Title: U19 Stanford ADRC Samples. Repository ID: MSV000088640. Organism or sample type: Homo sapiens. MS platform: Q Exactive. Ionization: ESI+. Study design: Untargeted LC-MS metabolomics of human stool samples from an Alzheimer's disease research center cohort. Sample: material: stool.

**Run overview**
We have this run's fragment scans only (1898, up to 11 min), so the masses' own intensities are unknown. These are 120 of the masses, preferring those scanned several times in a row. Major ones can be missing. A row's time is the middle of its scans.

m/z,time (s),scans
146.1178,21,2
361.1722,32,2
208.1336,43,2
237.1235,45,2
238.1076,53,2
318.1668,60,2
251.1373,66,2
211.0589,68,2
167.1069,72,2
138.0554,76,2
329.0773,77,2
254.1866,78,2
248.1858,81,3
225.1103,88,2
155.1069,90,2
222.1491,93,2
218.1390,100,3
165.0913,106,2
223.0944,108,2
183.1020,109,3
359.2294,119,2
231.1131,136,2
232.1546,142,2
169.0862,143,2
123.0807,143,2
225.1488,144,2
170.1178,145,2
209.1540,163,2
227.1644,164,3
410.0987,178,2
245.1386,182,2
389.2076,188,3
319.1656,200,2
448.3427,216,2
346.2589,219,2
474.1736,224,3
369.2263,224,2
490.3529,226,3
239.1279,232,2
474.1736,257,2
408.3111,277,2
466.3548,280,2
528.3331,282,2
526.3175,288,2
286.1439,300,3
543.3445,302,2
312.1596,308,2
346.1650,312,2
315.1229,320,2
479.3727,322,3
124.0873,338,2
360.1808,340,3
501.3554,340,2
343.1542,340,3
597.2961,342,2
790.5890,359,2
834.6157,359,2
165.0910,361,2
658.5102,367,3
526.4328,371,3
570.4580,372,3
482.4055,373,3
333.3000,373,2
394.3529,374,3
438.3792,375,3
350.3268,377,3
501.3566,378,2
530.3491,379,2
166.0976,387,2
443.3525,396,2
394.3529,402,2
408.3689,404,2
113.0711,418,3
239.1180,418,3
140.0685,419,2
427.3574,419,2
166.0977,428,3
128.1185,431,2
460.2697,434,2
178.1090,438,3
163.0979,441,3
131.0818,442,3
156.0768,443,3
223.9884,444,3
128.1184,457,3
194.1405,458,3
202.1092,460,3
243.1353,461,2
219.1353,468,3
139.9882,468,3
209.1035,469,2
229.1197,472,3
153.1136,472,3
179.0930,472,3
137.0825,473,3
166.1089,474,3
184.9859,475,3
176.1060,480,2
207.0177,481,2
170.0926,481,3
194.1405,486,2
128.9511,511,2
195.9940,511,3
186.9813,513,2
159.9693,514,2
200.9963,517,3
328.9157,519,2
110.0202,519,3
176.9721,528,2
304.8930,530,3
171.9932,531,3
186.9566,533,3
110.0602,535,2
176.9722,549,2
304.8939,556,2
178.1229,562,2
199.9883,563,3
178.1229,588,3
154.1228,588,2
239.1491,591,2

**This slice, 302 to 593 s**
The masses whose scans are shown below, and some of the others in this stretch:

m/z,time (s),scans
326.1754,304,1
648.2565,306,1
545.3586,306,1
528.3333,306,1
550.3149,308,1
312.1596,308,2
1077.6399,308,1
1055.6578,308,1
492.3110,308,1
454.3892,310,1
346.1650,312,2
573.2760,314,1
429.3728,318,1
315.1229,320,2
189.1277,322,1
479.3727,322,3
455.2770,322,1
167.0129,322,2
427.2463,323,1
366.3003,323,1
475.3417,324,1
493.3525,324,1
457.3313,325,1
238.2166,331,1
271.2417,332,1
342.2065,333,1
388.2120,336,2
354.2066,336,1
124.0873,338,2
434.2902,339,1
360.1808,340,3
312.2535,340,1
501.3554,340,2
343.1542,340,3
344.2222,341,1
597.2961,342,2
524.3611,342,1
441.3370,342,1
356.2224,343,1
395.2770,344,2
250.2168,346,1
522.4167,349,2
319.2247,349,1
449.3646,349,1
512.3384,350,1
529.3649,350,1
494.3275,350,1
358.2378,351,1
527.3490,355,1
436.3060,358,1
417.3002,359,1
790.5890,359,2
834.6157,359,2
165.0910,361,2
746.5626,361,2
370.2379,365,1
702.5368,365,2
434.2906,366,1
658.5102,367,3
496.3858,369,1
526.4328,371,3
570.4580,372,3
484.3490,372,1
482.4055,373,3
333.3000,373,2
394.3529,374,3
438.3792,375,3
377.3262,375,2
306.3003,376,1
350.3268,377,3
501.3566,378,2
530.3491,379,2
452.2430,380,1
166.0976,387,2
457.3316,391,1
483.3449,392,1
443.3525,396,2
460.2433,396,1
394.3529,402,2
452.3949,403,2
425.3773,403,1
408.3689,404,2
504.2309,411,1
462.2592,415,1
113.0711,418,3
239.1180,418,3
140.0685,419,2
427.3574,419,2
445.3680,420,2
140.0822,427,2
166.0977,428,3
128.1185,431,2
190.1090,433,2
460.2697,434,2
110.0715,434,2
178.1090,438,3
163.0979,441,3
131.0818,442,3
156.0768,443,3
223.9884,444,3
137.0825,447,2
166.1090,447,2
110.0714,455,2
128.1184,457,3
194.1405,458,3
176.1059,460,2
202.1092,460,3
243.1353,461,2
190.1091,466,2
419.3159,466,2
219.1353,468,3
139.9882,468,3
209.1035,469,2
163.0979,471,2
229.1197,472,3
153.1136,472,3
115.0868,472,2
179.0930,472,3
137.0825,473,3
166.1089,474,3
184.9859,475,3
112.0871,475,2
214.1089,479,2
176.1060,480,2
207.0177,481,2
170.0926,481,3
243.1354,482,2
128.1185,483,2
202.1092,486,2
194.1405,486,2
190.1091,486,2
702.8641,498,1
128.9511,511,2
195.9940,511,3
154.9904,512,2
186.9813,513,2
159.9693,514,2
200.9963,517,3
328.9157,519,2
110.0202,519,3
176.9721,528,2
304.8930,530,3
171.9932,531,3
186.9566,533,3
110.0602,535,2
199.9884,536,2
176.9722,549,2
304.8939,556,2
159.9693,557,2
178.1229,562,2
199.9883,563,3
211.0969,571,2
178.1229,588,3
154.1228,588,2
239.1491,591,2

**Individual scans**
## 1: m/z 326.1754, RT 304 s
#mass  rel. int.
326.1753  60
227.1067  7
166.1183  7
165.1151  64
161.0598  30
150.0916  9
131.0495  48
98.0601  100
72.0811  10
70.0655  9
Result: The ion is C20H24NO3+. (p = 1.00). Class: Benzodioxoles.
Fragment ions: m/z 70.0655 C4H8N+; m/z 72.0811 C4H10N+; m/z 98.0601 C5H8NO+; m/z 131.0495 C9H7O+ loss of C11H17NO2; m/z 150.0916 C9H12NO+ loss of C11H12O2; m/z 161.0598 C10H9O2+ loss of C10H15NO; m/z 165.1151 C10H15NO+•; m/z 227.1067 C15H15O2+ loss of C5H9NO; m/z 326.1753 C20H24NO3+ (precursor)

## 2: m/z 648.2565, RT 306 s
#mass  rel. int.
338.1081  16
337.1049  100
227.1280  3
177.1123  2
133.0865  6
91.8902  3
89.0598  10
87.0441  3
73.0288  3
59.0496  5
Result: Fragments with one fitting formula: 133.0865 C6H13O3+, 89.0598 C4H9O2+. Formula: undetermined. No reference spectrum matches.

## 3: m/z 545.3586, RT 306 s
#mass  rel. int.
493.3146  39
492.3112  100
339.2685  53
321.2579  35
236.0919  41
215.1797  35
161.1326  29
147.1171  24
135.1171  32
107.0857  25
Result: [M+NH4]+ of C31H45NO6; a weak lead is CC(CCC(=O)Nc1ccc(O)c(C(=O)O)c1)C1CCC2C3C(O)CC4CC(O)CCC4(C)C3CCC12C or something close to it. (p = 0.51). Class: Steroids and steroid derivatives.
Possible structures for C31H45NO6 [M+NH4]+ (probability): CC(CCC(=O)Nc1ccc(O)c(C(=O)O)c1)C1CCC2C3C(O)CC4CC(O)CCC4(C)C3CCC12C 39%; other 61%
Fragment ions: m/z 107.0857 C8H11+; m/z 135.1171 C10H15+; m/z 147.1171 C11H15+; m/z 161.1326 C12H17+; m/z 215.1797 C16H23+; m/z 236.0919 C12H14NO4+; m/z 321.2579 C24H33+; m/z 339.2685 C24H35O+; m/z 492.3112 C31H42NO4+ loss of 2 H2O + NH3

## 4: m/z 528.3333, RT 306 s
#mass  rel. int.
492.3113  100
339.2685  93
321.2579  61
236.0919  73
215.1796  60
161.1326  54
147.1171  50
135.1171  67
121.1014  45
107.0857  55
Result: Appears at about the same time as scan 3, and together they fit one molecule, C31H45NO6, as [M+NH4]+ there and [M+H]+ here. So this ion is probably C31H46NO6+.
Possible structures for C31H45NO6 [M+H]+ (probability): CC(CCC(=O)Nc1ccc(O)c(C(=O)O)c1)C1CCC2C3CCC4CC(O)CCC4(C)C3CC(O)C12C (in silico) 15%; CC(CCC(=O)Nc1ccc(O)c(C(=O)O)c1)C1CCC2C3C(O)CC4CC(O)CCC4(C)C3CCC12C 6%; other 79%
Fragment ions: m/z 107.0857 C8H11+; m/z 121.1014 C9H13+; m/z 135.1171 C10H15+; m/z 147.1171 C11H15+; m/z 161.1326 C12H17+; m/z 215.1796 C16H23+; m/z 236.0919 C12H14NO4+; m/z 321.2579 C24H33+; m/z 339.2685 C24H35O+ loss of C7H11NO5; m/z 492.3113 C31H42NO4+ loss of 2 H2O

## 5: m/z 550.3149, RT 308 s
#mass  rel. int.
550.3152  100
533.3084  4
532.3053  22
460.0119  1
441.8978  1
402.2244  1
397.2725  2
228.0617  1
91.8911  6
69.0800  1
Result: Comes out with scan 3, and the two masses fit one molecule, C31H45NO6, as [M+NH4]+ there and [M+Na]+ here. That would make the ion C31H45NNaO6+.
Fragment ions: m/z 397.2725 C24H38NaO3+ loss of C7H7NO3; m/z 532.3053 C31H43NNaO5+ loss of H2O; m/z 550.3152 C31H45NNaO6+ (precursor)

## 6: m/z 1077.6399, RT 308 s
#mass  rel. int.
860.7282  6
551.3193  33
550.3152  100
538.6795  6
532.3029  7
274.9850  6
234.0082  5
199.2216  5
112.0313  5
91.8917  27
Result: Appears at about the same time as scan 3, and together they fit one molecule, C31H45NO6, as [M+NH4]+ there and [2M+Na]+ here. That would make the ion C62H90N2NaO12+.

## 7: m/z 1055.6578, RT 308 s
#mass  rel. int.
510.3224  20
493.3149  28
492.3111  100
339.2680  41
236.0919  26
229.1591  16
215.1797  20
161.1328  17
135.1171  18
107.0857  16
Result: Appears at about the same time as scan 3, and together they fit one molecule, C31H45NO6, as [M+NH4]+ there and [2M+H]+ here. That would make the ion C62H91N2O12+.
Possible structures for C31H45NO6 [2M+H]+ (probability): CC(CCC(=O)Nc1ccc(O)c(C(=O)O)c1)C1CCC2C3CCC4CC(O)CCC4(C)C3CC(O)C12C (in silico) 12%; CC(CCC(=O)Nc1ccc(O)c(C(=O)O)c1)C1CCC2C3C(O)CC4CC(O)CCC4(C)C3CCC12C 6%; CC(CCC(=O)c1ccc(O)c(C(=O)O)c1N)C1CCC2C3C(O)CC4CC(O)CCC4(C)C3CCC12C 4%; other 78%
Fragment ions: m/z 107.0857 C8H11+; m/z 135.1171 C10H15+; m/z 161.1328 C12H17+; m/z 215.1797 C16H23+; m/z 229.1591 C16H21O+; m/z 236.0919 C12H14NO4+; m/z 339.2680 C24H35O+; m/z 492.3111 C31H42NO4+; m/z 510.3224 C31H44NO5+

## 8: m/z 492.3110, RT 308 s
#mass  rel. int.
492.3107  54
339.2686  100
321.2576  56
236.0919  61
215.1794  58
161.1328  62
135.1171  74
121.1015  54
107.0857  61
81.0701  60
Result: Comes out with scan 3, and the two masses fit one molecule, C31H45NO6, as [M+NH4]+ there and [M+H-2H2O]+ here. The ion is then C31H42NO4+.
Possible structures for C31H45NO6 [M+H-2H2O]+ (probability): CC(CCC(=O)Nc1ccc(O)c(C(=O)O)c1)C1CCC2C3CCC4CC(O)CCC4(C)C3CC(O)C12C (in silico) 12%; CC(CCC(=O)Nc1ccc(O)c(C(=O)O)c1)C1CCC2C3C(O)CC4CC(O)CCC4(C)C3CCC12C 5%; other 83%
Fragment ions: m/z 81.0701 C6H9+; m/z 107.0857 C8H11+; m/z 121.1015 C9H13+; m/z 135.1171 C10H15+; m/z 161.1328 C12H17+; m/z 215.1794 C16H23+; m/z 236.0919 C12H14NO4+; m/z 321.2576 C24H33+ loss of C7H9NO4; m/z 339.2686 C24H35O+ loss of C7H7NO3; m/z 492.3107 C31H42NO4+ (precursor)

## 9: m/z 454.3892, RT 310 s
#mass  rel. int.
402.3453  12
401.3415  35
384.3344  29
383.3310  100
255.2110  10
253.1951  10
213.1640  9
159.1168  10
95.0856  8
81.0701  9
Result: [M+NH4]+ of C27H48O4: 5beta-cholestane-3alpha,7alpha,12alpha,26-tetrol, CC(CO)CCCC(C)C1CCC2C3C(O)CC4CC(O)CCC4(C)C3CC(O)C12C, or an isomer much like it. (p = 0.92). Class: Steroids and steroid derivatives.
Possible structures for C27H48O4 [M+NH4]+ (probability): 5beta-cholestane-3alpha,7alpha,12alpha,26-tetrol, CC(CO)CCCC(C)C1CCC2C3C(O)CC4CC(O)CCC4(C)C3CC(O)C12C 42%; 5beta-Cholestane-3alpha,7alpha,12alpha,23-tetrol, CC(C)CC(O)CC(C)C1CCC2C3C(O)CC4CC(O)CCC4(C)C3CC(O)C12C 5%; Cholestane-3,7,12,25-tetrol, CC(CCCC(C)(C)O)C1CCC2C3C(O)CC4CC(O)CCC4(C)C3CC(O)C12C 4%; 5alpha-Cholestane-3alpha,7alpha,16alpha,26-tetrol, CC(CO)CCCC(C)C1C(O)CC2C3C(O)CC4CC(O)CCC4(C)C3CCC21C 4%; 5beta-cholestane-3alpha,7alpha,12alpha,24-tetrol, CC(C)C(O)CCC(C)C1CCC2C3C(O)CC4CC(O)CCC4(C)C3CC(O)C12C 3%; other 42%
Fragment ions: m/z 81.0701 C6H9+; m/z 95.0856 C7H11+; m/z 159.1168 C12H15+; m/z 213.1640 C16H21+; m/z 383.3310 C27H43O+; m/z 401.3415 C27H45O2+ loss of 2 H2O + NH3

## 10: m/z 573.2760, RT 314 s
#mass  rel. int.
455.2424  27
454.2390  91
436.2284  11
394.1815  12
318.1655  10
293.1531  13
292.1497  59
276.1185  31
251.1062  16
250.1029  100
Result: C34H38FN2O5+; most likely C34H37FN2O5 as [M+H]+. No structure assigned. (p = 0.98). Class: Pyrroles.
Possible structures for C34H37FN2O5 [M+H]+ (probability): COC(=O)CC(O)CC(O)CCn1c(-c2ccc(F)cc2)c(-c2ccccc2)c(C(=O)Nc2ccccc2)c1C(C)C 49%; COC(CC(=O)O)CC(O)CCn1c(-c2ccc(F)cc2)c(-c2ccccc2)c(C(=O)Nc2ccccc2)c1C(C)C 15%; CC(C)c1c(C(=O)Nc2ccccc2)c(-c2ccccc2)c(-c2ccc(F)cc2)n1CCC(O)CC(CO)CC(=O)O 3%; other 33%
Fragment ions: m/z 250.1029 C17H13FN+; m/z 276.1185 C19H15FN+; m/z 292.1497 C20H19FN+; m/z 318.1655 C22H21FN+

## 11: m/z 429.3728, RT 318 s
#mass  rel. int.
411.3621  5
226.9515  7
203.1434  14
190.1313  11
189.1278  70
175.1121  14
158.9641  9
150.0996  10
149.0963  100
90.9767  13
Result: The ion is C29H49O2+. (p = 1.00). Class: Prenol lipids.
Fragment ions: m/z 149.0963 C10H13O+; m/z 175.1121 C12H15O+; m/z 189.1278 C13H17O+; m/z 203.1434 C14H19O+; m/z 411.3621 C29H47O+ loss of H2O

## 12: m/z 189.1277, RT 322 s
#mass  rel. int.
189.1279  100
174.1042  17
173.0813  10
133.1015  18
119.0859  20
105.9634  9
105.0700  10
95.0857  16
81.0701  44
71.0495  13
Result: The ion is C13H17O+. (p = 0.99).
Fragment ions: m/z 71.0495 C4H7O+ loss of C9H10; m/z 81.0701 C6H9+ loss of C7H8O; m/z 95.0857 C7H11+ loss of C6H6O; m/z 105.0700 C8H9+ loss of C5H8O; m/z 119.0859 C9H11+ loss of C4H6O; m/z 133.1015 C10H13+ loss of C3H4O; m/z 174.1042 C12H14O+•; m/z 189.1279 C13H17O+ (precursor)

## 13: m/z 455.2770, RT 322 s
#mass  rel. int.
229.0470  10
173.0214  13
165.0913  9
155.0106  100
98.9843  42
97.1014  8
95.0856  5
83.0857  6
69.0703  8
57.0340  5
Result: The ion is C21H44O8P+. (p = 0.98). Class: Glycerophospholipids.
Fragment ions: m/z 57.0340 C3H5O+; m/z 69.0703 C5H9+; m/z 83.0857 C6H11+; m/z 95.0856 C7H11+; m/z 97.1014 C7H13+; m/z 98.9843 H4O4P+; m/z 155.0106 C3H8O5P+; m/z 165.0913 C10H13O2+; m/z 173.0214 C3H10O6P+; m/z 229.0470 C6H14O7P+

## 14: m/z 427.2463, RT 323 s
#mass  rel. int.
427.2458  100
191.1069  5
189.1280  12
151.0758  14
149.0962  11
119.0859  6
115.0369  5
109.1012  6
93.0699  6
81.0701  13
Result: Likely lovastatin, CCC(C)C(=O)OC1CC(C)C=C2C=CC(C)C(CCC3CC(O)CC(=O)O3)C21 or a close isomer (C24H36O5, [M+Na]+). (p = 0.82). Class: Lactones. A better scan would help confirm this.
Possible structures for C24H36O5 [M+Na]+ (probability): lovastatin, CCC(C)C(=O)OC1CC(C)C=C2C=CC(C)C(CCC3CC(O)CC(=O)O3)C21 40%; CCC(C)C(=O)OC1CCC=C2C=CC(C)C(CCC3CC(O)CC(=O)O3)C21C 7%; CCC(C)C(=O)OC1CCC2CC23C=CC(C)C(CCC2CC(O)CC(=O)O2)C13 6%; CC(C)CC(=O)OC1CC(C)C=C2C=CC(C)C(CCC3CC(O)CC(=O)O3)C21 4%; other 43%
Fragment ions: m/z 81.0701 C6H9+; m/z 93.0699 C7H9+; m/z 109.1012 C8H13+; m/z 115.0369 C3H8NaO3+; m/z 119.0859 C9H11+; m/z 149.0962 C10H13O+; m/z 151.0758 C9H11O2+; m/z 189.1280 C13H17O+; m/z 191.1069 C12H15O2+; m/z 427.2458 C24H36NaO5+ (precursor)

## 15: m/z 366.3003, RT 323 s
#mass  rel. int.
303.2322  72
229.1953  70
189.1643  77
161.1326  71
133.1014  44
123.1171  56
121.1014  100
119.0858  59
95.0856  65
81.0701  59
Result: C22H40NO3+; most likely C22H36O3 as [M+NH4]+. No structure assigned. (p = 0.75).
Fragment ions: m/z 81.0701 C6H9+; m/z 95.0856 C7H11+; m/z 119.0858 C9H11+; m/z 121.1014 C9H13+; m/z 123.1171 C9H15+; m/z 133.1014 C10H13+; m/z 161.1326 C12H17+; m/z 189.1643 C14H21+ loss of C8H19NO3; m/z 303.2322 C20H31O2+

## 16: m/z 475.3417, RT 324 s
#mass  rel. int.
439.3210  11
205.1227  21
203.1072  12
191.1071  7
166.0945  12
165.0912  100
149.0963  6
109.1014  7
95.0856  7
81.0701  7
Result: The ion is C29H47O5+. (p = 0.96). Class: Prenol lipids.
Fragment ions: m/z 81.0701 C6H9+; m/z 95.0856 C7H11+; m/z 109.1014 C8H13+; m/z 149.0963 C10H13O+; m/z 165.0912 C10H13O2+; m/z 191.1071 C12H15O2+; m/z 203.1072 C13H15O2+; m/z 205.1227 C13H17O2+; m/z 439.3210 C29H43O3+ loss of 2 H2O

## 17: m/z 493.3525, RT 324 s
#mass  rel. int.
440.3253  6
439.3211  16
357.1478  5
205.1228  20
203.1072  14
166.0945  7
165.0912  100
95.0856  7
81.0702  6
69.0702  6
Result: C29H49O6+; most likely C29H48O6 as [M+H]+. No structure assigned. (p = 0.92). Class: Prenol lipids.
Fragment ions: m/z 69.0702 C5H9+; m/z 81.0702 C6H9+; m/z 95.0856 C7H11+; m/z 165.0912 C10H13O2+; m/z 203.1072 C13H15O2+; m/z 205.1228 C13H17O2+; m/z 439.3211 C29H43O3+ loss of 3 H2O

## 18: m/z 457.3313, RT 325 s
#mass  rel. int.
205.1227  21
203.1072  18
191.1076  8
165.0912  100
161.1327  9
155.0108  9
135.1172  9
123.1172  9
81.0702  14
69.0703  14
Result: Elutes with scan 17, and together they fit one molecule, C29H48O6, as [M+H]+ there and [M+H-2H2O]+ here. That would make the ion C29H45O4+.
Fragment ions: m/z 69.0703 C5H9+; m/z 81.0702 C6H9+; m/z 123.1172 C9H15+; m/z 135.1172 C10H15+; m/z 161.1327 C12H17+; m/z 165.0912 C10H13O2+; m/z 191.1076 C12H15O2+; m/z 203.1072 C13H15O2+; m/z 205.1227 C13H17O2+

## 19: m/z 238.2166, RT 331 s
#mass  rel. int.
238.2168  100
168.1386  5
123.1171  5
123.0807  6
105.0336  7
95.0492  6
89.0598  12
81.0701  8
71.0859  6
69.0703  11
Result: Best ion formula, uncertain: C15H28NO+. (p = 0.85).
Fragment ions: m/z 69.0703 C5H9+ loss of C10H19NO; m/z 71.0859 C5H11+ loss of C10H17NO; m/z 81.0701 C6H9+ loss of C9H19NO; m/z 95.0492 C6H7O+ loss of C9H21N; m/z 123.0807 C8H11O+ loss of C7H17N; m/z 123.1171 C9H15+ loss of C6H13NO; m/z 168.1386 C10H18NO+ loss of C5H10; m/z 238.2168 C15H28NO+ (precursor)

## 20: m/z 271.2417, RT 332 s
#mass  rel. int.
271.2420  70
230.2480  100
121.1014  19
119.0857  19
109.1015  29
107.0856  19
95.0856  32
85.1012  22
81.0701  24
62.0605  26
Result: The ion is C20H31+. (p = 1.00).
Fragment ions: m/z 81.0701 C6H9+ loss of C14H22; m/z 85.1012 C6H13+ loss of C14H18; m/z 95.0856 C7H11+ loss of C13H20; m/z 107.0856 C8H11+ loss of C12H20; m/z 109.1015 C8H13+ loss of C12H18; m/z 119.0857 C9H11+ loss of C11H20; m/z 121.1014 C9H13+ loss of C11H18; m/z 271.2420 C20H31+ (precursor)

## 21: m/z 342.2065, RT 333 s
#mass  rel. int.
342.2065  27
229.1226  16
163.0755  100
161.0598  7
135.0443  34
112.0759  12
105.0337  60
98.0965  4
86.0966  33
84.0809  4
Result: The ion is C21H28NO3+. (p = 1.00). Class: Benzodioxoles.
Fragment ions: m/z 84.0809 C5H10N+; m/z 86.0966 C5H12N+; m/z 98.0965 C6H12N+; m/z 105.0337 C7H5O+; m/z 112.0759 C6H10NO+; m/z 135.0443 C8H7O2+; m/z 161.0598 C10H9O2+ loss of C11H19NO; m/z 163.0755 C10H11O2+ loss of C11H17NO; m/z 229.1226 C15H17O2+ loss of C6H11NO; m/z 342.2065 C21H28NO3+ (precursor)

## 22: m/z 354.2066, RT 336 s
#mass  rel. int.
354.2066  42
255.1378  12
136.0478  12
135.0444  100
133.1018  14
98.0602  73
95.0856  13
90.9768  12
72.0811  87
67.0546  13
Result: The ion is C22H28NO3+. (p = 1.00). Class: Benzodioxoles.
Fragment ions: m/z 67.0546 C5H7+; m/z 72.0811 C4H10N+; m/z 95.0856 C7H11+; m/z 98.0602 C5H8NO+; m/z 133.1018 C10H13+; m/z 135.0444 C8H7O2+; m/z 255.1378 C17H19O2+ loss of C5H9NO; m/z 354.2066 C22H28NO3+ (precursor)

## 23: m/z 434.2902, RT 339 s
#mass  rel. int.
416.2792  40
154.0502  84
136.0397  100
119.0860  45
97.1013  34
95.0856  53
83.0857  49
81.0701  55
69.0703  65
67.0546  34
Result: The ion is C25H40NO5+. (p = 1.00). Class: Benzene and substituted derivatives.
Fragment ions: m/z 67.0546 C5H7+; m/z 69.0703 C5H9+; m/z 81.0701 C6H9+; m/z 83.0857 C6H11+; m/z 95.0856 C7H11+; m/z 97.1013 C7H13+; m/z 119.0860 C9H11+; m/z 136.0397 C7H6NO2+; m/z 154.0502 C7H8NO3+; m/z 416.2792 C25H38NO4+ loss of H2O

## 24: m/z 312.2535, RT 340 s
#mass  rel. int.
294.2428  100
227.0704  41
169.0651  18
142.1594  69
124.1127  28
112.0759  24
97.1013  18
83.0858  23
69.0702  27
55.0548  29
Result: The ion is C18H34NO3+. (p = 0.99).
Fragment ions: m/z 55.0548 C4H7+; m/z 69.0702 C5H9+; m/z 83.0858 C6H11+; m/z 97.1013 C7H13+; m/z 112.0759 C6H10NO+; m/z 124.1127 C8H14N+ loss of C10H20O3; m/z 142.1594 C9H20N+ loss of C9H14O3; m/z 294.2428 C18H32NO2+ loss of H2O

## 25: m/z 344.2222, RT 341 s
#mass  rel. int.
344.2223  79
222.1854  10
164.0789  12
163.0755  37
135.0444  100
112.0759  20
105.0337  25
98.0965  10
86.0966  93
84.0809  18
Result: The ion is C21H30NO3+. (p = 1.00). Class: Benzodioxoles. May be an in-source fragment.
Fragment ions: m/z 84.0809 C5H10N+; m/z 86.0966 C5H12N+; m/z 98.0965 C6H12N+; m/z 105.0337 C7H5O+; m/z 112.0759 C6H10NO+; m/z 135.0444 C8H7O2+; m/z 163.0755 C10H11O2+ loss of C11H19NO; m/z 222.1854 C14H24NO+ loss of C7H6O2; m/z 344.2223 C21H30NO3+ (precursor)

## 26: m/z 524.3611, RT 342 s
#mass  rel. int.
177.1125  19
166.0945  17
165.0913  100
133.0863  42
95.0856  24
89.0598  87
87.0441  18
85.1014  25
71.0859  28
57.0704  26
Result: Fragments with one fitting formula: 165.0913 C10H13O2+, 133.0863 C6H13O3+, 95.0856 C7H11+, 89.0598 C4H9O2+, 87.0441 C4H7O2+, 85.1014 C6H13+, 71.0859 C5H11+, 57.0704 C4H9+. Tentative formulas, best first: C26H54NO7S+, score 0.38. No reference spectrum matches.

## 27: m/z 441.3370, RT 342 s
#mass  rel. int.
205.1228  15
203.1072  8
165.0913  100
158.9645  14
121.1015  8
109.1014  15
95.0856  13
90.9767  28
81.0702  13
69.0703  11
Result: [M+H]+ of C29H44O3; a weak lead is 13'-hydroxy-alpha-tocotrienol, CC(=CCCC(C)=CCCC(C)=CCCC1(C)CCc2c(C)c(O)c(C)c(C)c2O1)CO or something close to it. (p = 0.51). Class: Prenol lipids.
Possible structures for C29H44O3 [M+H]+ (probability): 13'-hydroxy-alpha-tocotrienol, CC(=CCCC(C)=CCCC(C)=CCCC1(C)CCc2c(C)c(O)c(C)c(C)c2O1)CO 18%; Vatiquinone, CC(C)=CCCC(C)=CCCC(C)=CCCC(C)(O)CCC1=C(C)C(=O)C(C)=C(C)C1=O 6%; other 76%
Fragment ions: m/z 69.0703 C5H9+; m/z 81.0702 C6H9+; m/z 95.0856 C7H11+; m/z 109.1014 C8H13+; m/z 121.1015 C9H13+; m/z 165.0913 C10H13O2+; m/z 203.1072 C13H15O2+; m/z 205.1228 C13H17O2+

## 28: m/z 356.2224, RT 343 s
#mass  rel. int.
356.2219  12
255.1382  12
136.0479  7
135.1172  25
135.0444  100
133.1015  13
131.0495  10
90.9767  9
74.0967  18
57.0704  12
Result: The ion is C22H30NO3+. (p = 1.00). Class: Benzodioxoles.
Fragment ions: m/z 57.0704 C4H9+; m/z 74.0967 C4H12N+; m/z 131.0495 C9H7O+; m/z 133.1015 C10H13+; m/z 135.0444 C8H7O2+; m/z 135.1172 C10H15+; m/z 255.1382 C17H19O2+ loss of C5H11NO; m/z 356.2219 C22H30NO3+ (precursor)

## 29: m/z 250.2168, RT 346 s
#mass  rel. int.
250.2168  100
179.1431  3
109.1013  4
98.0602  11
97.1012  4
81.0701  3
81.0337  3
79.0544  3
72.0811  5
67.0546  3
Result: A weak lead: FA 12:2 amide of pyrrolidine, C16H27NO, [M+H]+. (p = 0.69).
Fragment ions: m/z 67.0546 C5H7+ loss of C11H21NO; m/z 72.0811 C4H10N+ loss of C12H18O; m/z 79.0544 C6H7+ loss of C10H21NO; m/z 81.0337 C5H5O+ loss of C11H23N; m/z 81.0701 C6H9+ loss of C10H19NO; m/z 97.1012 C7H13+ loss of C9H15NO; m/z 98.0602 C5H8NO+ loss of C11H20; m/z 109.1013 C8H13+ loss of C8H15NO; m/z 179.1431 C12H19O+ loss of C4H9N; m/z 250.2168 C16H28NO+ (precursor)

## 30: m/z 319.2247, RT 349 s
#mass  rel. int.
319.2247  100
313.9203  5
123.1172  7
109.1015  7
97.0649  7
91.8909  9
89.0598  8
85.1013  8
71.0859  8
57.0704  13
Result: The ion is C18H32NaO3+. Another ion of the same compound would help confirm this. (p = 0.98).
Fragment ions: m/z 57.0704 C4H9+; m/z 71.0859 C5H11+; m/z 85.1013 C6H13+; m/z 97.0649 C6H9O+; m/z 109.1015 C8H13+; m/z 123.1172 C9H15+ loss of C9H17NaO3; m/z 319.2247 C18H32NaO3+ (precursor)

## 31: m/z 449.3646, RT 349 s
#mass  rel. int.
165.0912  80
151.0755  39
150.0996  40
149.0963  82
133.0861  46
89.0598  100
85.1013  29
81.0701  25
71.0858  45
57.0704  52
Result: Fragments with one fitting formula: 149.0963 C10H13O+, 133.0861 C6H13O3+, 89.0598 C4H9O2+, 85.1013 C6H13+, 81.0701 C6H9+, 71.0858 C5H11+, 57.0704 C4H9+. Formula: undetermined. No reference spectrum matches.

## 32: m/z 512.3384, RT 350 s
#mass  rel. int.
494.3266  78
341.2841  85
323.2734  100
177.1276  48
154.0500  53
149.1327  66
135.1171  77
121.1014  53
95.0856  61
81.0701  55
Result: C31H46NO5+; most likely C31H45NO5 as [M+H]+. No structure assigned. (p = 0.96). Class: Steroids and steroid derivatives.
Possible structures for C31H45NO5 [M+H]+ (probability): CC(CCC(=O)Nc1ccc(O)c(C(=O)O)c1)C1CCC2C3CCC4CC(O)CCC4(C)C3CCC12C (in silico) 20%; CC(CCC(=O)Nc1ccc(O)c(C(=O)O)c1)C1CCC2C3C(O)CC4CCCCC4(C)C3CCC12C 5%; other 75%
Fragment ions: m/z 81.0701 C6H9+; m/z 95.0856 C7H11+; m/z 121.1014 C9H13+; m/z 135.1171 C10H15+; m/z 149.1327 C11H17+; m/z 154.0500 C7H8NO3+; m/z 177.1276 C12H17O+; m/z 323.2734 C24H35+ loss of C7H11NO5; m/z 341.2841 C24H37O+ loss of C7H9NO4; m/z 494.3266 C31H44NO4+ loss of H2O

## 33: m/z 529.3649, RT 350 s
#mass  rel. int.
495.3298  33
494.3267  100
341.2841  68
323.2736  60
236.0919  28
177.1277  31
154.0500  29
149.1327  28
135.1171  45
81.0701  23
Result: Appears at about the same time as scan 32, and together they fit one molecule, C31H45NO5, as [M+H]+ there and [M+NH4]+ here. The ion is then C31H49N2O5+.
Possible structures for C31H45NO5 [M+NH4]+ (probability): CC(CCC(=O)Nc1ccc(O)c(C(=O)O)c1)C1CCC2C3CCC4CC(O)CCC4(C)C3CCC12C (in silico) 15%; CC(CCC(=O)Nc1ccc(O)c(C(=O)O)c1)C1CCC2C3C(O)CC4CCCCC4(C)C3CCC12C 6%; other 79%
Fragment ions: m/z 81.0701 C6H9+; m/z 135.1171 C10H15+; m/z 149.1327 C11H17+; m/z 154.0500 C7H8NO3+; m/z 177.1277 C12H17O+; m/z 236.0919 C12H14NO4+; m/z 323.2736 C24H35+; m/z 341.2841 C24H37O+ loss of C7H12N2O4; m/z 494.3267 C31H44NO4+ loss of H2O + NH3

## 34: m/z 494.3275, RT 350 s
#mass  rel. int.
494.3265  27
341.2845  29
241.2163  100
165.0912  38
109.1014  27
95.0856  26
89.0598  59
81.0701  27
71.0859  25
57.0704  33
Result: Comes out with scan 32, and together they fit one molecule, C31H45NO5, as [M+H]+ there and [M+H-H2O]+ here. So this ion is probably C31H44NO4+.
Fragment ions: m/z 57.0704 C4H9+; m/z 71.0859 C5H11+; m/z 81.0701 C6H9+; m/z 95.0856 C7H11+; m/z 109.1014 C8H13+; m/z 165.0912 C10H13O2+; m/z 241.2163 C15H29O2+; m/z 341.2845 C24H37O+ loss of C7H7NO3; m/z 494.3265 C31H44NO4+ (precursor)

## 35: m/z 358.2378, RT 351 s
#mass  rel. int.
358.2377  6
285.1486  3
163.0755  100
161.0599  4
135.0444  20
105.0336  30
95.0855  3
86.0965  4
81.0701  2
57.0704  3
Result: The ion is C22H32NO3+. (p = 1.00). Class: Benzodioxoles.
Fragment ions: m/z 86.0965 C5H12N+; m/z 105.0336 C7H5O+; m/z 135.0444 C8H7O2+; m/z 163.0755 C10H11O2+ loss of C12H21NO; m/z 358.2377 C22H32NO3+ (precursor)

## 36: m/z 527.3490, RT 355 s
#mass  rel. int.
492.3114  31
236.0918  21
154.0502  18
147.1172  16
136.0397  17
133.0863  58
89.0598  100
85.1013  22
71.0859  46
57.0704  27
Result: Losses from the precursor: H2O + NH3 to 492.3114. Fragments with one fitting formula: 154.0502 C7H8NO3+, 147.1172 C11H15+, 133.0863 C6H13O3+, 89.0598 C4H9O2+, 85.1013 C6H13+, 71.0859 C5H11+, 57.0704 C4H9+. Formula: undetermined. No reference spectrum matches.

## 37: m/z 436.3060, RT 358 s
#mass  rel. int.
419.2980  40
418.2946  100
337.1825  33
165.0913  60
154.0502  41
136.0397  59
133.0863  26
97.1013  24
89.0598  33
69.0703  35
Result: The ion is C25H42NO5+. (p = 1.00). Class: Benzene and substituted derivatives.
Fragment ions: m/z 69.0703 C5H9+; m/z 97.1013 C7H13+; m/z 136.0397 C7H6NO2+; m/z 154.0502 C7H8NO3+; m/z 165.0913 C10H13O2+; m/z 418.2946 C25H40NO4+ loss of H2O

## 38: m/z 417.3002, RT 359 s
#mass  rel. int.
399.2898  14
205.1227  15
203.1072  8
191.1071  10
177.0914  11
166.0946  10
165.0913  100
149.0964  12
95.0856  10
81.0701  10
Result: The ion is C26H41O4+. (p = 1.00). Class: Prenol lipids.
Fragment ions: m/z 81.0701 C6H9+; m/z 95.0856 C7H11+; m/z 149.0964 C10H13O+; m/z 165.0913 C10H13O2+; m/z 177.0914 C11H13O2+; m/z 191.1071 C12H15O2+; m/z 203.1072 C13H15O2+; m/z 205.1227 C13H17O2+; m/z 399.2898 C26H39O3+ loss of H2O

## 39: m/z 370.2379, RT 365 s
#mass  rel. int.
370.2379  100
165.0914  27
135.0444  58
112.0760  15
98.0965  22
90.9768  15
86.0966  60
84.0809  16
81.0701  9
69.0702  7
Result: C23H32NO3+; most likely C23H31NO3 as [M+H]+. No structure assigned. (p = 0.94). Class: Benzodioxoles.
Possible structures for C23H31NO3 [M+H]+ (probability): O=C(C=CCCCCCCC=Cc1ccc2c(c1)OCO2)N1CCCCC1 47%; other 53%
Fragment ions: m/z 69.0702 C5H9+; m/z 81.0701 C6H9+; m/z 84.0809 C5H10N+; m/z 86.0966 C5H12N+; m/z 98.0965 C6H12N+; m/z 112.0760 C6H10NO+; m/z 135.0444 C8H7O2+; m/z 165.0914 C10H13O2+; m/z 370.2379 C23H32NO3+ (precursor)

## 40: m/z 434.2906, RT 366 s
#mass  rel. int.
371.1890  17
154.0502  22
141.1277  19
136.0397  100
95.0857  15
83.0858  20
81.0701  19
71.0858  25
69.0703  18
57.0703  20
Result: The ion is C25H40NO5+. (p = 1.00). Class: Benzene and substituted derivatives.
Fragment ions: m/z 57.0703 C4H9+; m/z 69.0703 C5H9+; m/z 71.0858 C5H11+; m/z 81.0701 C6H9+; m/z 83.0858 C6H11+; m/z 95.0857 C7H11+; m/z 136.0397 C7H6NO2+; m/z 141.1277 C9H17O+; m/z 154.0502 C7H8NO3+

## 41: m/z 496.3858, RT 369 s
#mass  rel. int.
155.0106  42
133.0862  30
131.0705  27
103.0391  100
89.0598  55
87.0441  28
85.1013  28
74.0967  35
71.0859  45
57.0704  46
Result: The ion is C25H54NO8+. (p = 0.99). Class: Carboxylic acids and derivatives.
Fragment ions: m/z 57.0704 C4H9+; m/z 71.0859 C5H11+; m/z 85.1013 C6H13+; m/z 87.0441 C4H7O2+; m/z 89.0598 C4H9O2+; m/z 103.0391 C4H7O3+; m/z 131.0705 C6H11O3+; m/z 133.0862 C6H13O3+

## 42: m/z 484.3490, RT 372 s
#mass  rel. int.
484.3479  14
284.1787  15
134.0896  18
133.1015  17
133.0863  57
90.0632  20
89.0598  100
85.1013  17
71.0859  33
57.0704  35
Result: Fragments with one fitting formula: 133.1015 C10H13+, 133.0863 C6H13O3+, 89.0598 C4H9O2+, 85.1013 C6H13+, 71.0859 C5H11+, 57.0704 C4H9+. Tentative formulas, best first: C23H50NO9+, score 0.24. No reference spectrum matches.

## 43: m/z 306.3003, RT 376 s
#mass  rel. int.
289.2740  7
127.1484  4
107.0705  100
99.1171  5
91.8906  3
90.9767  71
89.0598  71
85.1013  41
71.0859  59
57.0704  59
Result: C17H40NO3+; most likely C17H36O3 as [M+NH4]+. No structure assigned. (p = 0.96). Class: Organooxygen compounds.
Possible structures for C17H36O3 [M+NH4]+ (probability): 2-(2-tridecoxyethoxy)ethanol, CCCCCCCCCCCCCOCCOCCO 16%; other 84%
Fragment ions: m/z 57.0704 C4H9+; m/z 71.0859 C5H11+; m/z 85.1013 C6H13+; m/z 99.1171 C7H15+; m/z 107.0705 C4H11O3+ loss of C13H29N; m/z 127.1484 C9H19+; m/z 289.2740 C17H37O3+ loss of NH3

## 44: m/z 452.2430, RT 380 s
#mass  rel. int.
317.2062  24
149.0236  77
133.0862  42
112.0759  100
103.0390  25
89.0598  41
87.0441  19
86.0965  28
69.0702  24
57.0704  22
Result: Fragments with one fitting formula: 133.0862 C6H13O3+, 112.0759 C6H10NO+, 103.0390 C4H7O3+, 89.0598 C4H9O2+, 87.0441 C4H7O2+, 86.0965 C5H12N+, 69.0702 C5H9+, 57.0704 C4H9+. Tentative formulas, best first: C19H38N3O7S+, score 0.24. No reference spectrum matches.

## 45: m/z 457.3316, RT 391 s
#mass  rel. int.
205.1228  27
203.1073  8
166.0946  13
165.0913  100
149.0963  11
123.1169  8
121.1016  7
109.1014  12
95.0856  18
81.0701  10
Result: The ion is C29H45O4+. (p = 1.00). Class: Prenol lipids.
Fragment ions: m/z 81.0701 C6H9+; m/z 95.0856 C7H11+; m/z 109.1014 C8H13+; m/z 121.1016 C9H13+; m/z 123.1169 C9H15+; m/z 149.0963 C10H13O+; m/z 165.0913 C10H13O2+; m/z 203.1073 C13H15O2+; m/z 205.1228 C13H17O2+

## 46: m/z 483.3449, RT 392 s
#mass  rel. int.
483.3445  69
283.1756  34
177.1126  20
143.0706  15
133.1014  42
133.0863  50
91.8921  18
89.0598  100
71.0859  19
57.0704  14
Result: The ion is C29H48NaO4+. (p = 0.97). Class: Prenol lipids. Another ion of the same compound would help confirm this.
Fragment ions: m/z 57.0704 C4H9+; m/z 71.0859 C5H11+; m/z 133.1014 C10H13+; m/z 143.0706 C7H11O3+; m/z 483.3445 C29H48NaO4+ (precursor)

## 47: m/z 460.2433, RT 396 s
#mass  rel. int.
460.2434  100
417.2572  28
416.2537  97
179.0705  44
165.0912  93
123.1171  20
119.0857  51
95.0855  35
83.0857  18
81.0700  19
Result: Losses from the precursor: CO2 to 416.2537. Fragments with one fitting formula: 123.1171 C9H15+, 119.0857 C9H11+, 95.0855 C7H11+, 83.0857 C6H11+, 81.0700 C6H9+. Formula: undetermined. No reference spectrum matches.

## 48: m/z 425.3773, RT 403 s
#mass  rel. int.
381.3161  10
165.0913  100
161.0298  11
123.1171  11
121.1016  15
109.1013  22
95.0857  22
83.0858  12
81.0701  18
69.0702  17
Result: The ion is C30H49O+. (p = 1.00).
Fragment ions: m/z 69.0702 C5H9+; m/z 81.0701 C6H9+; m/z 83.0858 C6H11+; m/z 95.0857 C7H11+; m/z 109.1013 C8H13+; m/z 121.1016 C9H13+; m/z 123.1171 C9H15+; m/z 381.3161 C27H41O+ loss of C3H8

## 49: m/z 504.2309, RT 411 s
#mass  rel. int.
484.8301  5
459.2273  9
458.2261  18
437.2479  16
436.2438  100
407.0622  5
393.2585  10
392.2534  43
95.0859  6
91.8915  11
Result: Losses from the precursor: CH2O2 to 458.2261. Fragments with one fitting formula: 95.0859 C7H11+. Formula: undetermined. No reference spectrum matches.

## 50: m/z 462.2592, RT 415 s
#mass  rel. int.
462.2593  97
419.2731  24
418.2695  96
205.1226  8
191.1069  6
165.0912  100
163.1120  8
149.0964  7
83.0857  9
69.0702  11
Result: Losses from the precursor: CO2 to 418.2695. Fragments with one fitting formula: 163.1120 C11H15O+, 149.0964 C10H13O+, 83.0857 C6H11+, 69.0702 C5H9+. Tentative formulas, best first: C20H42NNaO7P+, score 0.15. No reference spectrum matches.

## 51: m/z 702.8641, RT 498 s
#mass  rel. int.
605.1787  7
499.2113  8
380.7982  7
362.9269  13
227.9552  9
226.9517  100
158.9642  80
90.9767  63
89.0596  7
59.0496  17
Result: Fragments with one fitting formula: 89.0596 C4H9O2+, 59.0496 C3H7O+. Formula: undetermined. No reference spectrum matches.

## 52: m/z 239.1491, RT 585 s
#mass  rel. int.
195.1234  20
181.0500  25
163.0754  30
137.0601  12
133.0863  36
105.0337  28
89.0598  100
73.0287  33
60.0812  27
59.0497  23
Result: Tentatively pentaethylene glycol, OCCOCCOCCOCCOCCO (C10H22O6, [M+H]+). (p = 0.52).
Possible structures for C10H22O6 [M+H]+ (probability): pentaethylene glycol, OCCOCCOCCOCCOCCO 52%; other 48%
Fragment ions: m/z 59.0497 C3H7O+ loss of C7H16O5; m/z 73.0287 C3H5O2+; m/z 89.0598 C4H9O2+ loss of C6H14O4; m/z 105.0337 C7H5O+; m/z 133.0863 C6H13O3+ loss of C4H10O3; m/z 137.0601 C8H9O2+; m/z 195.1234 C8H19O5+ loss of C2H4O

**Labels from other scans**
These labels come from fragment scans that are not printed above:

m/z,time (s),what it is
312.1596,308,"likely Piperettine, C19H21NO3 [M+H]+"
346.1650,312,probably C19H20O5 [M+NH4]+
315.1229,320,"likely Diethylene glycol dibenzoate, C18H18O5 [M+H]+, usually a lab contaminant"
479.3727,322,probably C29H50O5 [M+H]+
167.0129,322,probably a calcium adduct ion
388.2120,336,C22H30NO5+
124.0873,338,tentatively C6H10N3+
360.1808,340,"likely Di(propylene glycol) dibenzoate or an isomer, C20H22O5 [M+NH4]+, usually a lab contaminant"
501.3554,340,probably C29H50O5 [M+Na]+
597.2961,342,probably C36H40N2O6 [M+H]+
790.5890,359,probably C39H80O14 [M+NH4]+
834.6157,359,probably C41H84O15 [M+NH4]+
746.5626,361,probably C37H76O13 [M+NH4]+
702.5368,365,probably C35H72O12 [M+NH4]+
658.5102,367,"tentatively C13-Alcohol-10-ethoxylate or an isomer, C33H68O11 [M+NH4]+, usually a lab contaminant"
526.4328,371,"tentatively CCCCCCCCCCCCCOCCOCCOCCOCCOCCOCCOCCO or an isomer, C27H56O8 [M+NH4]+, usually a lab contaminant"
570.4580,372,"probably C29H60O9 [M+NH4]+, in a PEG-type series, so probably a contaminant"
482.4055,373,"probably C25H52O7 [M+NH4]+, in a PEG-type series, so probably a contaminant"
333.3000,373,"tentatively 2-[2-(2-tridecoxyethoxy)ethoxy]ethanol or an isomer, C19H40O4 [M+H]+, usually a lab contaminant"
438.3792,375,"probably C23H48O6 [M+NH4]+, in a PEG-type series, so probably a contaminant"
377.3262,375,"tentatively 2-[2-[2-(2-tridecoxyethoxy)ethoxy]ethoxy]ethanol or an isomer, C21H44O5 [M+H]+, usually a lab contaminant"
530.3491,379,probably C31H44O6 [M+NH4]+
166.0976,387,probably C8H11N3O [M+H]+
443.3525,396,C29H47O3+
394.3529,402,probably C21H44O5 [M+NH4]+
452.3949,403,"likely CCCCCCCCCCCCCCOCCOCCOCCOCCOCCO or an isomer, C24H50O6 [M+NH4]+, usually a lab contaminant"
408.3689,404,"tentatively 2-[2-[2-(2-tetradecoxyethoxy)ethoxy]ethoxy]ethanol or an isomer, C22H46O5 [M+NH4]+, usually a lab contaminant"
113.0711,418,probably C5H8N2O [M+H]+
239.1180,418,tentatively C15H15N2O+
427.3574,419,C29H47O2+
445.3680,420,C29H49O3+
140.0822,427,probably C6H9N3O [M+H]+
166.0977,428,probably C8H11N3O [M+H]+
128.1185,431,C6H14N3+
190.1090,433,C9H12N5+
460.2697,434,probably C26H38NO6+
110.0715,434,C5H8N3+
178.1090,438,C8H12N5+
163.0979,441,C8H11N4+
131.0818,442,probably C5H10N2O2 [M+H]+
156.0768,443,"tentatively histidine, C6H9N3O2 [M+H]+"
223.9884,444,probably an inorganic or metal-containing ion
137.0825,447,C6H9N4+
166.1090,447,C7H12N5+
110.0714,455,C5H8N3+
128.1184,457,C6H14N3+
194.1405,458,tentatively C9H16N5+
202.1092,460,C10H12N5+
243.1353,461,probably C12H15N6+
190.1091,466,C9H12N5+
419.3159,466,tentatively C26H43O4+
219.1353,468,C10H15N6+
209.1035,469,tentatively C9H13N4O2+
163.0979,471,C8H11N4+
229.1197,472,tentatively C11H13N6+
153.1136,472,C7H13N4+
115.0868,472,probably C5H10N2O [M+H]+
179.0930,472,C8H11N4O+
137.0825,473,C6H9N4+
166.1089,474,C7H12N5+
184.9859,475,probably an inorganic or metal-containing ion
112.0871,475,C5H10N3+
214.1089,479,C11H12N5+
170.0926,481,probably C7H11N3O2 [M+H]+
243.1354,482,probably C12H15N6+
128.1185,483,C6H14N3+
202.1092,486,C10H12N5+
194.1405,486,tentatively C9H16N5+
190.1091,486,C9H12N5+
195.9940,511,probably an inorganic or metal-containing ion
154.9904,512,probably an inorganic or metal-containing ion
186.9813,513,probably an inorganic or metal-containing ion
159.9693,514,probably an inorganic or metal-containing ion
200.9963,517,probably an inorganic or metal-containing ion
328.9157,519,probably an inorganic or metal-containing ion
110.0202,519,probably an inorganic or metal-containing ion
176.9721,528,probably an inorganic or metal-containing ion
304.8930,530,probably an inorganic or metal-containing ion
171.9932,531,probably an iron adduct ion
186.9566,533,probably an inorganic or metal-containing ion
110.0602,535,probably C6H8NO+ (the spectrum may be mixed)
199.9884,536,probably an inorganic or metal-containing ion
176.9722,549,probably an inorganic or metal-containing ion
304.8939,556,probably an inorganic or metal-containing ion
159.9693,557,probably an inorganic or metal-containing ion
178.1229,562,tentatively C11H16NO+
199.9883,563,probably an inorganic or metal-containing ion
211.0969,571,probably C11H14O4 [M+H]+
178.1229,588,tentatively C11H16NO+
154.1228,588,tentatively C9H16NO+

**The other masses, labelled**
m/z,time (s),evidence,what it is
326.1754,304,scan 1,C20H24NO3+
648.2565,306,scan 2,unlabelled
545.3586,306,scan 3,"tentatively CC(CCC(=O)Nc1ccc(O)c(C(=O)O)c1)C1CCC2C3C(O)CC4CC(O)CCC4(C)C3CCC12C or an isomer, C31H45NO6 [M+NH4]+"
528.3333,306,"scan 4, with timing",probably [M+H]+ of the molecule that gives 545.3586 (C31H45NO6)
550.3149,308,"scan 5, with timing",probably [M+Na]+ of the molecule that gives 545.3586 (C31H45NO6)
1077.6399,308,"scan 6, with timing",probably [2M+Na]+ of the molecule that gives 545.3586 (C31H45NO6)
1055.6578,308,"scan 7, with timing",probably [2M+H]+ of the molecule that gives 545.3586 (C31H45NO6)
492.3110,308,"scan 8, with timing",probably [M+H-2H2O]+ of the molecule that gives 545.3586 (C31H45NO6)
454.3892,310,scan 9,"5beta-cholestane-3alpha,7alpha,12alpha,26-tetrol or an isomer, C27H48O4 [M+NH4]+"
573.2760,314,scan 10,probably C34H37FN2O5 [M+H]+
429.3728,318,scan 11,C29H49O2+
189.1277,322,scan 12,C13H17O+
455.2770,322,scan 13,C21H44O8P+
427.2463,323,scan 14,"likely lovastatin or an isomer, C24H36O5 [M+Na]+"
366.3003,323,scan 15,probably C22H36O3 [M+NH4]+
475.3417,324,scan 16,C29H47O5+
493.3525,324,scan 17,probably C29H48O6 [M+H]+
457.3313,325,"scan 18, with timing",probably [M+H-2H2O]+ of the molecule that gives 493.3525 (C29H48O6)
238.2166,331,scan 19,tentatively C15H28NO+
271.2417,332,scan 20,C20H31+
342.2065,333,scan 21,C21H28NO3+
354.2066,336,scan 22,C22H28NO3+
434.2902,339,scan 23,C25H40NO5+
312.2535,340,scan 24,C18H34NO3+
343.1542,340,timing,"probably [M+H]+ of the molecule that gives 360.1808 (likely Di(propylene glycol) dibenzoate or an isomer), usually a lab contaminant"
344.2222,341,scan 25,C21H30NO3+
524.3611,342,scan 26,unlabelled
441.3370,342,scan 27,"tentatively 13'-hydroxy-alpha-tocotrienol or an isomer, C29H44O3 [M+H]+"
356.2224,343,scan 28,C22H30NO3+
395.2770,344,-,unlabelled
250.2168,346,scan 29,"tentatively FA 12:2 amide of pyrrolidine, C16H27NO [M+H]+"
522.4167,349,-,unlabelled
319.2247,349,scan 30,probably C18H32NaO3+
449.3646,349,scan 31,unlabelled
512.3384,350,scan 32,probably C31H45NO5 [M+H]+
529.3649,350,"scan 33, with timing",probably [M+NH4]+ of the molecule that gives 512.3384 (C31H45NO5)
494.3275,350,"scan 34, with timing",probably [M+H-H2O]+ of the molecule that gives 512.3384 (C31H45NO5)
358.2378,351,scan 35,C22H32NO3+
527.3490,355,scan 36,unlabelled
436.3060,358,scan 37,C25H42NO5+
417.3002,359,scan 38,C26H41O4+
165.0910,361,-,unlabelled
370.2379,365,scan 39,probably C23H31NO3 [M+H]+
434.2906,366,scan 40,C25H40NO5+
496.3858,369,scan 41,"C25H54NO8+, in a PEG-type series, so probably a contaminant"
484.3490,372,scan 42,unlabelled
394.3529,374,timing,"probably [M+NH4]+ of the molecule that gives 377.3262 (C21H44O5), usually a lab contaminant"
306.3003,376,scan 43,"probably C17H36O3 [M+NH4]+, in a PEG-type series, so probably a contaminant"
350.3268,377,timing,"probably [M+NH4]+ of the molecule that gives 333.3000 (tentatively 2-[2-(2-tridecoxyethoxy)ethoxy]ethanol or an isomer), usually a lab contaminant"
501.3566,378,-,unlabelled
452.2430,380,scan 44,unlabelled
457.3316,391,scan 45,C29H45O4+
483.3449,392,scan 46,probably C29H48NaO4+
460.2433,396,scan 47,unlabelled
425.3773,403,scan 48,C30H49O+
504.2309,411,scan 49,unlabelled
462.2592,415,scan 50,unlabelled
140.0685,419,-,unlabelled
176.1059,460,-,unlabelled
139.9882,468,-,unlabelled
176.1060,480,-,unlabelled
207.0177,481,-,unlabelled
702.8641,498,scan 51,unlabelled
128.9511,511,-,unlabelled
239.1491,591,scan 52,"tentatively pentaethylene glycol, C10H22O6 [M+H]+, usually a lab contaminant"

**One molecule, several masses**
- At 306 s, 6 masses probably come from one molecule, tentatively CC(CCC(=O)Nc1ccc(O)c(C(=O)O)c1)C1CCC2C3C(O)CC4CC(O)CCC4(C)C3CCC12C or an isomer (C31H45NO6): 545.3586 [M+NH4]+, 528.3333 [M+H]+, 550.3149 [M+Na]+, 492.3110 [M+H-2H2O]+, 1055.6578 [2M+H]+ and 1077.6399 [2M+Na]+.
- At 324 s, 2 masses probably come from one molecule, C29H48O6: 493.3525 [M+H]+ and 457.3313 [M+H-2H2O]+.
- At 340 s, 2 masses probably come from one molecule, likely Di(propylene glycol) dibenzoate or an isomer (C20H22O5), usually a lab contaminant: 360.1808 [M+NH4]+ and 343.1542 [M+H]+.
- At 350 s, 3 masses probably come from one molecule, C31H45NO5: 512.3384 [M+H]+, 529.3649 [M+NH4]+ and 494.3275 [M+H-H2O]+.
- At 373 s, 2 masses probably come from one molecule, tentatively 2-[2-(2-tridecoxyethoxy)ethoxy]ethanol or an isomer (C19H40O4), usually a lab contaminant: 333.3000 [M+H]+ and 350.3268 [M+NH4]+.
- At 375 s, 2 masses probably come from one molecule, tentatively 2-[2-[2-(2-tridecoxyethoxy)ethoxy]ethoxy]ethanol or an isomer (C21H44O5), usually a lab contaminant: 377.3262 [M+H]+ and 394.3529 [M+NH4]+.